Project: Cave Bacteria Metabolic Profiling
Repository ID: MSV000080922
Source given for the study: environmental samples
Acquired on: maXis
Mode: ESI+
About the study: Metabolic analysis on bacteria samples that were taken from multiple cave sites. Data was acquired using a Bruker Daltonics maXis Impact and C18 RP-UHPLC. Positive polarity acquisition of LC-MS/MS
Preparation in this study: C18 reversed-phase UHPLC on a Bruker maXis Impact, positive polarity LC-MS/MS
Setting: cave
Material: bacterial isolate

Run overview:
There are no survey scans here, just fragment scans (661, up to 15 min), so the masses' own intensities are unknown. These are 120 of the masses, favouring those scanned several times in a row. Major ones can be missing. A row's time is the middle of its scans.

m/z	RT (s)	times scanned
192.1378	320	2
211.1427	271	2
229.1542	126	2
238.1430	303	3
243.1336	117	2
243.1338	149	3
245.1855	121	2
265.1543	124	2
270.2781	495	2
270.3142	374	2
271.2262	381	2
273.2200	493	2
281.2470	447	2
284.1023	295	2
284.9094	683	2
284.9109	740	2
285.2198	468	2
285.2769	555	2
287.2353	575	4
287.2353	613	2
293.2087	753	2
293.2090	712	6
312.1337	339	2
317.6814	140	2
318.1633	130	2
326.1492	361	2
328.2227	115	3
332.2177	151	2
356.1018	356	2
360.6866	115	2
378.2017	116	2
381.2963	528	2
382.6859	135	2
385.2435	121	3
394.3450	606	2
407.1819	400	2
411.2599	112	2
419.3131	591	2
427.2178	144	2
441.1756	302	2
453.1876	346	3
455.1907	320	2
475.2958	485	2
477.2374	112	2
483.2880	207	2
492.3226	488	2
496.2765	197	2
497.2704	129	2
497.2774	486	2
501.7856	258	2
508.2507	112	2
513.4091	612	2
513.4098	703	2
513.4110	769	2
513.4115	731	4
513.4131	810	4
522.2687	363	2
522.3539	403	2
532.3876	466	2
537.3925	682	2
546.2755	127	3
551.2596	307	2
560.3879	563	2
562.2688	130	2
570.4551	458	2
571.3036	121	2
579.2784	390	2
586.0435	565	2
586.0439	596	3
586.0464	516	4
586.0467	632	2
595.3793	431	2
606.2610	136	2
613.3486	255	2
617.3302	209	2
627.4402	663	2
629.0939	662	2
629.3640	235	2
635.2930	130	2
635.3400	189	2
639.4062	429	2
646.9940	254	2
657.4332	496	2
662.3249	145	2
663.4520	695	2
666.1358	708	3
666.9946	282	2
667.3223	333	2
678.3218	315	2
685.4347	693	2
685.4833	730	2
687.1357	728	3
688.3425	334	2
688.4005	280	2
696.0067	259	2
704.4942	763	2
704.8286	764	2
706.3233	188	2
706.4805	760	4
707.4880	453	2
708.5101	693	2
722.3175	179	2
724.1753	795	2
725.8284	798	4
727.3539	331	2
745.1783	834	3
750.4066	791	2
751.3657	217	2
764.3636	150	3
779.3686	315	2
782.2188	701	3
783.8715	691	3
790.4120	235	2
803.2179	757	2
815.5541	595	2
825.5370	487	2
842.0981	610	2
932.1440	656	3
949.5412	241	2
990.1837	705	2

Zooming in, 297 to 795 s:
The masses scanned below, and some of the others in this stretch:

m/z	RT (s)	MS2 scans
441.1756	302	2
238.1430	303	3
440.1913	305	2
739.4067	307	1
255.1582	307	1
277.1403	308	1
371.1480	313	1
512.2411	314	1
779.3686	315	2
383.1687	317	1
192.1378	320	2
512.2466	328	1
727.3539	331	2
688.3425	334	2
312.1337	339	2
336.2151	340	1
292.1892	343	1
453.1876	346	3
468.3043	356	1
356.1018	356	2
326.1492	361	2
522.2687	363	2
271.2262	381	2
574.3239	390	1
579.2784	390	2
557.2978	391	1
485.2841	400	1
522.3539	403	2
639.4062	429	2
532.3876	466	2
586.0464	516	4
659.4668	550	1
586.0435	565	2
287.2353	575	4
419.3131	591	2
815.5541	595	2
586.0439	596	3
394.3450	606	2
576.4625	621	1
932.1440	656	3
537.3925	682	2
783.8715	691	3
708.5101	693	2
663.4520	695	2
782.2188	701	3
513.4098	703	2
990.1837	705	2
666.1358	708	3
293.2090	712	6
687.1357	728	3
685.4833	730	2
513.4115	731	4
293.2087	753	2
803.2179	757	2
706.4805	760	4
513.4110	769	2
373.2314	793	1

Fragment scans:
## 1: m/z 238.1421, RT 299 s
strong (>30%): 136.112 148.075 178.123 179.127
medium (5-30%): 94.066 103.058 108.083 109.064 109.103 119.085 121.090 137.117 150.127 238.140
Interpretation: Precursor loses C2H4O2 to 178.123. Ion C13H20NO3+, likely [M+H]+ of C13H19NO3; structure open. A better scan would help confirm this.

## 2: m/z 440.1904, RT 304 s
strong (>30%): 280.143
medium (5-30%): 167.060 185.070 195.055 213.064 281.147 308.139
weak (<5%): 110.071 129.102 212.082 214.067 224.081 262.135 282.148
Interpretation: Assigned ions: 185.070 C11H9N2O+, 167.060 C11H7N2+. Ion C22H26N5O5+, likely [M+H]+ of C22H25N5O5; structure open.
Chance of each structure for C22H25N5O5 [M+H]+: CC(C)CC(NC(=O)c1cc2c(cn1)[nH]c1ccccc12)C(=O)NC(CC(N)=O)C(=O)O (in silico) (18%) | not listed (82%)

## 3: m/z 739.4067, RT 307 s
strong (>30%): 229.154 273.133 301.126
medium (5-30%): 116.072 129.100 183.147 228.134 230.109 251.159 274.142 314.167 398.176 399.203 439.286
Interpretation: Small ions: 116.072 C5H10NO2+.

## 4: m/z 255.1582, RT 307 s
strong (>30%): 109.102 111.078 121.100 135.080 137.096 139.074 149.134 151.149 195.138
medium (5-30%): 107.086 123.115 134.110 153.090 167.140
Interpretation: Precursor loses C2H4O2 to 195.138, C5H8O4 to 123.115, C6H10O4 to 109.102. Small ions: 151.149 C11H19+, 149.134 C11H17+, 107.086 C8H11+.

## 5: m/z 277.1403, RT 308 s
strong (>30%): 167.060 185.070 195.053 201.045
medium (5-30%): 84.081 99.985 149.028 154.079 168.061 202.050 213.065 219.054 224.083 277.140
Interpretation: Small ions: 84.081 C5H10N+.

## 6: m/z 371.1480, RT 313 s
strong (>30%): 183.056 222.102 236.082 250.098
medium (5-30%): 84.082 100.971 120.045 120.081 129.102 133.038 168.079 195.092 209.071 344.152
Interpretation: Small ions: 84.082 C5H10N+. Commonly read as 84.082 (lysine or pipecolate immonium), though other structures fit.

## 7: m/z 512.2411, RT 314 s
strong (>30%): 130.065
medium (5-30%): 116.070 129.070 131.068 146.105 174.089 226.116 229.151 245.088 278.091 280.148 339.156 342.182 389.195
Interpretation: Small ions: 116.070 C5H10NO2+.

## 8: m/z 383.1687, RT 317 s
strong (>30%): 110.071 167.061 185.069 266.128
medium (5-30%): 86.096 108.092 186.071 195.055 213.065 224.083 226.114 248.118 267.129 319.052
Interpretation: Tentatively CC(NC(=O)C(NC(=O)c1cc2c(cn1)[nH]c1ccccc12)C(C)C)C(=O)O or a related isomer (C20H22N4O4, [M+H]+). A better scan would help confirm this.

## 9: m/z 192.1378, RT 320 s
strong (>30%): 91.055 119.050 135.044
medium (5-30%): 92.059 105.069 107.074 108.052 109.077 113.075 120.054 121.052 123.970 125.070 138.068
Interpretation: Fragments: 119.050 C8H7O+, 91.055 C7H7+. Ion C12H18NO+, likely [M+H]+ of C12H17NO; structure open.

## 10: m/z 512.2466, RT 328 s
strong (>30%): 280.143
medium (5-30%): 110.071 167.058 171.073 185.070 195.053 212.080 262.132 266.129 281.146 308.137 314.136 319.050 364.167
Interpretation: Not annotated.

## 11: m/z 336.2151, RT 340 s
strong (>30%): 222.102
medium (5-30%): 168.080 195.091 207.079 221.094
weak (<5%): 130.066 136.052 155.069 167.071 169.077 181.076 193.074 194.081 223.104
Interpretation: [M+H]+ of C19H29NO4; probably C10:0 N-Acyl Tyrosine, CCCCCCCCCC(=O)NC(Cc1ccc(O)cc1)C(=O)O or a near isomer. A better scan would help confirm this.
Chance of each structure for C19H29NO4 [M+H]+: C10:0 N-Acyl Tyrosine, CCCCCCCCCC(=O)NC(Cc1ccc(O)cc1)C(=O)O (40%) | not listed (60%)

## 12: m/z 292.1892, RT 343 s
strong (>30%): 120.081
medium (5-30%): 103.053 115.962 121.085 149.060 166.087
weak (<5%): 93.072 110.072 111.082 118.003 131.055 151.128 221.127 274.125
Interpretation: [M+H]+ of C17H25NO3; probably Phe-C8:0, CCCCCCCC(=O)NC(Cc1ccccc1)C(=O)O or a near isomer.
Chance of each structure for C17H25NO3 [M+H]+: Phe-C8:0, CCCCCCCC(=O)NC(Cc1ccccc1)C(=O)O (31%) | not listed (69%)

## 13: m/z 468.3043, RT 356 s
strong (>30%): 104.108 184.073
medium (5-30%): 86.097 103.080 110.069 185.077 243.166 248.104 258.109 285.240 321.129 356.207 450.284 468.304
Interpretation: Tentative composition C22H47NO7P+. Likely class: Glycerophospholipids.

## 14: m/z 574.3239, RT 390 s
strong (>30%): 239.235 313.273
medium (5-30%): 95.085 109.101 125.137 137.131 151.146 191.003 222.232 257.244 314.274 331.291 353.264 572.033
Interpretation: Fragment formulas: 313.273 C19H37O3+, 239.235 C16H31O+, 137.131 C10H17+, 109.101 C8H13+, 95.085 C7H11+. A weak lead: SQMG 16:0, C25H48O11S, [M+NH4]+.

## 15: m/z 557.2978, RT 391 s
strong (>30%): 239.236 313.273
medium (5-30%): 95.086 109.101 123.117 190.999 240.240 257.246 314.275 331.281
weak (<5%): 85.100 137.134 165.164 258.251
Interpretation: Appears at about the same time as scan 14, and together they fit one molecule, C25H48O11S, as [M+NH4]+ there and [M+H]+ here. A weak lead: SQMG 16:0, C25H48O11S, [M+H]+.

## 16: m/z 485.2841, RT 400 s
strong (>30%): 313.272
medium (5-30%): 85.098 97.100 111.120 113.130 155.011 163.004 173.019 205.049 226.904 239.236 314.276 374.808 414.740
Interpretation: Assigned ions: 313.272 C19H37O3+, 173.019 C3H10O6P+, 97.100 C7H13+. Likely the lipid LPG 16:0 (C22H45O9P, [M+H]+).

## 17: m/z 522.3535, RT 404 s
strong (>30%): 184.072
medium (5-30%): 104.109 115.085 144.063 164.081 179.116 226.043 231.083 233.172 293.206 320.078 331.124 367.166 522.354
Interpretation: Assigned ions: 233.172 C12H25O4+, 184.072 C5H15NO4P+. Tentative composition C26H53NO7P+.

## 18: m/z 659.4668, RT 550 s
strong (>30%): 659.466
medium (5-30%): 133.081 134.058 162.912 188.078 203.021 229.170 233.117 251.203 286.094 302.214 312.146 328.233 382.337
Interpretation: Tentative composition C36H68O8P+. Another ion of the same compound would help confirm this.

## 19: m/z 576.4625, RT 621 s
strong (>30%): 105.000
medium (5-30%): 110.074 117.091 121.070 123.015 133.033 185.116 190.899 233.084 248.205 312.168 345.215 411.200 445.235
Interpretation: Ion C32H66NO5S+, likely [M+NH4]+ of C32H62O5S; structure open. Likely class: Carboxylic acids and derivatives. A better scan would help confirm this.

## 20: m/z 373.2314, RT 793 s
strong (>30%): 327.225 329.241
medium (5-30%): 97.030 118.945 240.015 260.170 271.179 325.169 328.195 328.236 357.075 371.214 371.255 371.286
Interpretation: Precursor loses CO2 to 329.241, CH2O2 to 327.225. Small ions: 97.030 C5H5O2+.

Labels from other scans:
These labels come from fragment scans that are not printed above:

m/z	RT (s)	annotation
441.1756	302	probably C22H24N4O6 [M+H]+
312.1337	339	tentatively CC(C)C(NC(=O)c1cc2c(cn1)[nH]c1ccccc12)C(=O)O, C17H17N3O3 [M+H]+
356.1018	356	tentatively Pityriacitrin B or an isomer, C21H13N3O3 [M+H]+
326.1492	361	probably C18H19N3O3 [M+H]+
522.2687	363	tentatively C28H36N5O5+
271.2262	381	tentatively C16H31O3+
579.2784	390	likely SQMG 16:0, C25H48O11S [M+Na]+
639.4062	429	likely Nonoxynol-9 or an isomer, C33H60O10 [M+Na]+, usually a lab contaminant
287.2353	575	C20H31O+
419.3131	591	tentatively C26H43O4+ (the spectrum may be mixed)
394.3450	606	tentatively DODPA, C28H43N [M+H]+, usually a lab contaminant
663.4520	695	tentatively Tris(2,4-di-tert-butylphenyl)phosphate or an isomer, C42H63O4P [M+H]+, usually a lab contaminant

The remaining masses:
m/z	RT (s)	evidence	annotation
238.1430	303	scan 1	probably C13H19NO3 [M+H]+
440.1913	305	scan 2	probably C22H25N5O5 [M+H]+
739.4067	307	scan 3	unassigned
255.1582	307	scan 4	unassigned
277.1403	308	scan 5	unassigned
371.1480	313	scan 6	unassigned
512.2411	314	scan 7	unassigned
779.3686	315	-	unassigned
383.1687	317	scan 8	tentatively CC(NC(=O)C(NC(=O)c1cc2c(cn1)[nH]c1ccccc12)C(C)C)C(=O)O or an isomer, C20H22N4O4 [M+H]+
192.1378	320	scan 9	probably C12H17NO [M+H]+
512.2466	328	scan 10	unassigned
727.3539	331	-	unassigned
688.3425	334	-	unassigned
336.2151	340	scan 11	likely C10:0 N-Acyl Tyrosine or an isomer, C19H29NO4 [M+H]+
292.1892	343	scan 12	likely Phe-C8:0 or an isomer, C17H25NO3 [M+H]+
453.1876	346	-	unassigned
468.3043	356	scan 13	tentatively C22H47NO7P+
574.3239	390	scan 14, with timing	probably [M+NH4]+ of the molecule that gives 579.2784 (likely SQMG 16:0)
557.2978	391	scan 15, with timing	probably [M+H]+ of the molecule that gives 579.2784 (likely SQMG 16:0)
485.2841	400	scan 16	likely LPG 16:0, C22H45O9P [M+H]+
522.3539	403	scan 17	tentatively C26H53NO7P+
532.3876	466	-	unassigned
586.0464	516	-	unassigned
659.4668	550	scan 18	tentatively C36H68O8P+
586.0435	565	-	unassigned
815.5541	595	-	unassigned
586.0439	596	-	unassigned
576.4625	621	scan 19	probably C32H62O5S [M+NH4]+
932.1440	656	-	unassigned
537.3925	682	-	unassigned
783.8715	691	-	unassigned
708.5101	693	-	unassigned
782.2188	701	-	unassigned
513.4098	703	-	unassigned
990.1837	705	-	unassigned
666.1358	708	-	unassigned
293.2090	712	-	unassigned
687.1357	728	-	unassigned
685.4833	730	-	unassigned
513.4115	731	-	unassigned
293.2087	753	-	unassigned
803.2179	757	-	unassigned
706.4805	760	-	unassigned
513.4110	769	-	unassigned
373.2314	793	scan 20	unassigned

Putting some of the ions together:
- At 390 s, 3 masses probably come from one molecule, likely SQMG 16:0 (C25H48O11S): 579.2784 [M+Na]+, 557.2978 [M+H]+ and 574.3239 [M+NH4]+.